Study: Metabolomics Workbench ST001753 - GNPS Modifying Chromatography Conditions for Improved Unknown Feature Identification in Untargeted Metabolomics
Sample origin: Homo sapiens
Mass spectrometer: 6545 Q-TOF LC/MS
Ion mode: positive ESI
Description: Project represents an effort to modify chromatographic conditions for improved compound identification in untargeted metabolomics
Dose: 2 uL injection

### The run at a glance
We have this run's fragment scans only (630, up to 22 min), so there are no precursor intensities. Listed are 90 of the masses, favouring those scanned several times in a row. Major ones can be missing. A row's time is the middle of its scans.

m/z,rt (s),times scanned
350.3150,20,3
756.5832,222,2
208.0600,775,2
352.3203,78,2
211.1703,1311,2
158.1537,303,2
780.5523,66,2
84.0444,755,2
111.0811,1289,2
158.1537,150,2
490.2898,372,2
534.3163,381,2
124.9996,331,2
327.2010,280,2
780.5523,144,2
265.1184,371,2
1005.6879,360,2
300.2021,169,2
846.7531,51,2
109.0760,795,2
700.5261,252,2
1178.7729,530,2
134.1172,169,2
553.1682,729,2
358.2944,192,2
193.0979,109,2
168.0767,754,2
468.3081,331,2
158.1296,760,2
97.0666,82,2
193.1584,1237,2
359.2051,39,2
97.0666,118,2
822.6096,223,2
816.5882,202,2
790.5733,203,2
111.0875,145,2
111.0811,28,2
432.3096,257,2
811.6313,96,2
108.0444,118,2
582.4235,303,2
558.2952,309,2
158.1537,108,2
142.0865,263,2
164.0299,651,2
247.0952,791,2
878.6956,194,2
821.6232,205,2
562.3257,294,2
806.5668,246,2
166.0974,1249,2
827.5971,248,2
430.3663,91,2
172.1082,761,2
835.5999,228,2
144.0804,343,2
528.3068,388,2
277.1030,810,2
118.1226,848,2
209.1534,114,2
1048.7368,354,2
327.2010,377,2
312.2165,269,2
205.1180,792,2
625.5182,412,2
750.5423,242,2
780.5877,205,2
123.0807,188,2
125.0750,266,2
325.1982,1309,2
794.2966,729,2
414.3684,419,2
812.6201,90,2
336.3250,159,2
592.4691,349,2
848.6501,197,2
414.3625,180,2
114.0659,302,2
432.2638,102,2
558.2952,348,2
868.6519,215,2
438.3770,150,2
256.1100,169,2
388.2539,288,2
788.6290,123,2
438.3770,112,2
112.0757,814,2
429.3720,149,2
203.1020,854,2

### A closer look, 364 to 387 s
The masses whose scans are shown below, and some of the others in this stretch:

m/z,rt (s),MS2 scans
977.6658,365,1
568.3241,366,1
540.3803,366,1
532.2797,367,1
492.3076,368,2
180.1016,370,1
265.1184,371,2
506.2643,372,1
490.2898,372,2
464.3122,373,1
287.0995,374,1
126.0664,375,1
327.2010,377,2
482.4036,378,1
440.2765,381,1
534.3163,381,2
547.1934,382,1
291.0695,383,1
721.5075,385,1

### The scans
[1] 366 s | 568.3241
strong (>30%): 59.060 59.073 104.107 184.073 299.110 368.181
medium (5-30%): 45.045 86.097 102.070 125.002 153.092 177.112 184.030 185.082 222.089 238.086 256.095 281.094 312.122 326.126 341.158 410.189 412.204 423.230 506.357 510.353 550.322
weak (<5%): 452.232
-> Best ion formula, uncertain: C26H51NO10P+. (p = 0.57).
Fragment ions: m/z 423.230 C23H36O5P+; m/z 368.181 C15H31NO7P+; m/z 299.110 C14H19O7+; m/z 238.086 C15H12NO2+; m/z 222.089 C8H17NO4P+; m/z 185.082 C9H13O4+; m/z 184.073 C5H15NO4P+; m/z 177.112 C8H17O4+; m/z 104.107 C5H14NO+; m/z 86.097 C5H12N+

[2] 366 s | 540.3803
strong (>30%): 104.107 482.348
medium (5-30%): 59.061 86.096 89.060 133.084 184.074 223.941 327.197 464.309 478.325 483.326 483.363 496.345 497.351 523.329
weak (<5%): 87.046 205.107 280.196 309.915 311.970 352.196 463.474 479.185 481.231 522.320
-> Fragments with one fitting formula: 104.107 C5H14NO+, 89.060 C4H9O2+, 86.096 C5H12N+, 59.061 C2H7N2+. Often a marker: 104.107 (choline), 89.060 (polyethylene glycol unit); isomers are possible.

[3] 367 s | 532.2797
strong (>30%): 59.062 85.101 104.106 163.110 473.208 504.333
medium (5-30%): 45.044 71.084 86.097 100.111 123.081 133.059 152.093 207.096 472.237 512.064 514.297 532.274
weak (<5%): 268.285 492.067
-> Losses from the precursor: C3H9N to 473.208. Fragments with one fitting formula: 104.106 C5H14NO+, 86.097 C5H12N+, 85.101 C6H13+, 71.084 C5H11+. Often a marker: 104.106 (choline); isomers are possible.

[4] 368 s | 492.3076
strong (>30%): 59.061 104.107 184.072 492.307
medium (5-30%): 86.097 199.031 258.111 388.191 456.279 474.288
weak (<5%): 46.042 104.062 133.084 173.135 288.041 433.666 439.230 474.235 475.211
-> [M+H]+ of LPC 16:2, C24H46NO7P (rule-based lipid annotation).
Fragment ions: m/z 492.307 C24H47NO7P+ precursor; m/z 184.072 C5H15NO4P+; m/z 104.107 C5H14NO+; m/z 86.097 C5H12N+

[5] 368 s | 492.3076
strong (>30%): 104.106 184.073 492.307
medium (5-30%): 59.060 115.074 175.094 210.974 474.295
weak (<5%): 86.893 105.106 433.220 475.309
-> Fragments are those of a lysophosphatidylcholine. Mass fits LPC 16:2, C24H46NO7P, as [M+H]+. The chain is known only by its carbons and double bonds.
Fragment ions: m/z 492.307 C24H47NO7P+ precursor; m/z 474.295 C24H45NO6P+ loss of H2O; m/z 184.073 C5H15NO4P+; m/z 115.074 C6H11O2+; m/z 104.106 C5H14NO+

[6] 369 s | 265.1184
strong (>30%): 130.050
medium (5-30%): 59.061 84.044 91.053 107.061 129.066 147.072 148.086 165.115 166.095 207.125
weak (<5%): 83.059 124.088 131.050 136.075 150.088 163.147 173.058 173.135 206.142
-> Tentative: Phenylacetylglutamine (C13H16N2O4, [M+H]+), NC(=O)CCC(NC(=O)Cc1ccccc1)C(=O)O, or a close isomer.
Fragment ions: m/z 136.075 C8H10NO+; m/z 130.050 C5H8NO3+; m/z 129.066 C5H9N2O2+; m/z 91.053 C7H7+; m/z 84.044 C4H6NO+

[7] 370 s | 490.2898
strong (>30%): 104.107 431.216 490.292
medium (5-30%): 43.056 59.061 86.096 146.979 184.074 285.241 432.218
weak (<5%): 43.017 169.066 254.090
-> LPC 14:0, C22H46NO7P, [M+Na]+ (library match).
Fragment ions: m/z 490.292 C22H46NNaO7P+ precursor; m/z 431.216 C19H37NaO7P+ loss of C3H9N; m/z 285.241 C17H33O3+; m/z 104.107 C5H14NO+; m/z 86.096 C5H12N+

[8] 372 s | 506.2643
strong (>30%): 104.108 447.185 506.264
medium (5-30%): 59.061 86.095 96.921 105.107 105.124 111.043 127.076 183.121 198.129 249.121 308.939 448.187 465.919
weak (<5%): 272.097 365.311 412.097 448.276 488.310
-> Elutes with scan 7, and together they fit one molecule, C22H46NO7P, as [M+Na]+ there and [M+K]+ here. [M+K]+ of LPC 14:0, C22H46NO7P. (p = 1.00).
Fragment ions: m/z 506.264 C22H46KNO7P+ precursor; m/z 198.129 C14H16N+; m/z 127.076 C7H11O2+; m/z 111.043 C6H7O2+; m/z 104.108 C5H14NO+; m/z 86.095 C5H12N+

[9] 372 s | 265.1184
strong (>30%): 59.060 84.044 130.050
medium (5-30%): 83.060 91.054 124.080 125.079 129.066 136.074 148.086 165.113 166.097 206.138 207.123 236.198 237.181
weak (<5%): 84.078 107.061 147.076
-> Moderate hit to Phenylacetylglutamine, c1ccccc1CC(=O)NC(CCC(N)=O)C(=O)O; C13H16N2O4 as [M+H]+. The formula is firmer than the structure.
Fragment ions: m/z 147.076 C5H11N2O3+; m/z 130.050 C5H8NO3+; m/z 129.066 C5H9N2O2+; m/z 91.054 C7H7+; m/z 84.044 C4H6NO+; m/z 83.060 C4H7N2+

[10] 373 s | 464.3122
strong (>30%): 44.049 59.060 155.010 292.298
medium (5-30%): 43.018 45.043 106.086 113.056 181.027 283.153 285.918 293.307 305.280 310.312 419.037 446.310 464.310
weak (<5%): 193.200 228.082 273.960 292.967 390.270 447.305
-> Fragments with one fitting formula: 106.086 C4H12NO2+, 59.060 C2H7N2+, 44.049 C2H6N+, 43.018 C2H3O+.

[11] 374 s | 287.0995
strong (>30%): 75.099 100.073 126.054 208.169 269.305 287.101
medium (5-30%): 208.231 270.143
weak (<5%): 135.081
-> Elutes with scan 6, and together they fit one molecule, C13H16N2O4, as [M+H]+ there and [M+Na]+ here. The ion is then C13H16N2NaO4+.

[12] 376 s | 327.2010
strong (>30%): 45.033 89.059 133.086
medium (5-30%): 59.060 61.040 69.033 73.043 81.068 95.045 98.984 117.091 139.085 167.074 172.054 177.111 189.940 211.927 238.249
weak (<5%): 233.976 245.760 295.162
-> Best ion formula, uncertain: C14H31O8+. This ion alone may not settle the call. (p = 0.68).
Fragment ions: m/z 177.111 C8H17O4+; m/z 133.086 C6H13O3+; m/z 117.091 C6H13O2+; m/z 89.059 C4H9O2+; m/z 69.033 C4H5O+; m/z 45.033 C2H5O+

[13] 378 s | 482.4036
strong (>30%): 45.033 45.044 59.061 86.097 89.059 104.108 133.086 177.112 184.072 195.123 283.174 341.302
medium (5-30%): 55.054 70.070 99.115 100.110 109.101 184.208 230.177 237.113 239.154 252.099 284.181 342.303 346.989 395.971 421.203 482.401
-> Fragments with one fitting formula: 133.086 C6H13O3+, 109.101 C8H13+, 89.059 C4H9O2+, 86.097 C5H12N+, 59.061 C2H7N2+, 55.054 C4H7+, 45.033 C2H5O+. Often a marker: 133.086 (polyethylene glycol unit), 89.059 (polyethylene glycol unit); isomers are possible.

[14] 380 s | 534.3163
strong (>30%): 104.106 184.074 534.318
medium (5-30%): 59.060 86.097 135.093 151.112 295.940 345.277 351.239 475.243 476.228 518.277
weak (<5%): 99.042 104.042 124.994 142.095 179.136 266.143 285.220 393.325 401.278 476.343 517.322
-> Losses from the precursor: C3H9N to 475.243. Fragments with one fitting formula: 104.106 C5H14NO+, 86.097 C5H12N+, 59.060 C2H7N2+. Often a marker: 104.106 (choline); isomers are possible.

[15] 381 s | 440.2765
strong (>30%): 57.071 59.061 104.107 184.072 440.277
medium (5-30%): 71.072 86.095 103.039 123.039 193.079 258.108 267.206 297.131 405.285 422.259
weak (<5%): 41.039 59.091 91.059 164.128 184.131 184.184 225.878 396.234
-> lysophosphatidylcholine; LPC 12:0; C20H42NO7P; [M+H]+.
Fragment ions: m/z 440.277 C20H43NO7P+ precursor; m/z 184.072 C5H15NO4P+; m/z 104.107 C5H14NO+; m/z 103.039 C4H7O3+; m/z 86.095 C5H12N+; m/z 41.039 C3H5+

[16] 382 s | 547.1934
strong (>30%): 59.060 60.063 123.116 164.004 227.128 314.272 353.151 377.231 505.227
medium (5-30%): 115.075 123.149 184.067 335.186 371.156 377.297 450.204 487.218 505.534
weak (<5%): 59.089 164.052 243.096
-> Fragments with one fitting formula: 123.116 C9H15+, 59.060 C2H7N2+.

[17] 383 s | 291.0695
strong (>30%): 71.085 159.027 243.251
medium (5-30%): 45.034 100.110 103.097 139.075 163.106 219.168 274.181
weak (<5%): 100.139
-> Losses from the precursor: C5H8O4 to 159.027. Fragments with one fitting formula: 103.097 C3H11N4+, 71.085 C5H11+, 45.034 C2H5O+.

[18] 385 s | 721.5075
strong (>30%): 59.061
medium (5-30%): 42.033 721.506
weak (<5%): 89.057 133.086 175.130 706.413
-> Fragments with one fitting formula: 59.061 C2H7N2+, 42.033 C2H4N+.

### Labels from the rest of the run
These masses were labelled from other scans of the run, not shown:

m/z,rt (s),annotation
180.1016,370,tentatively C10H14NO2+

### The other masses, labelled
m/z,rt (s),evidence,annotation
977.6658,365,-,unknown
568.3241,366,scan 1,tentatively C26H51NO10P+
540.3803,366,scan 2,unknown
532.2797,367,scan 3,unknown
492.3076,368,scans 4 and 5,"LPC 16:2, C24H46NO7P [M+H]+"
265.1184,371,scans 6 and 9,"tentatively Phenylacetylglutamine or an isomer, C13H16N2O4 [M+H]+"
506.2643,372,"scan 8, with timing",probably [M+K]+ of the molecule that gives 490.2898 (putatively LPC 14:0)
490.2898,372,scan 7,"putatively LPC 14:0, C22H46NO7P [M+Na]+"
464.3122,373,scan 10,unknown
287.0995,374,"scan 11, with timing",probably [M+Na]+ of the molecule that gives 265.1184 (tentatively Phenylacetylglutamine or an isomer)
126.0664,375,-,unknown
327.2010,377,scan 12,tentatively C14H31O8+
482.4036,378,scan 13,unknown
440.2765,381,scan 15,"LPC 12:0, C20H42NO7P [M+H]+"
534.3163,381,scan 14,unknown
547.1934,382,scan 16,unknown
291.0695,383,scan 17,unknown
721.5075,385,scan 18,unknown

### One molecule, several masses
- At 371 s, 2 masses probably come from one molecule, tentatively Phenylacetylglutamine or an isomer (C13H16N2O4): 265.1184 [M+H]+ and 287.0995 [M+Na]+.
- At 372 s, 2 masses probably come from one molecule, putatively LPC 14:0 (C22H46NO7P): 490.2898 [M+Na]+ and 506.2643 [M+K]+.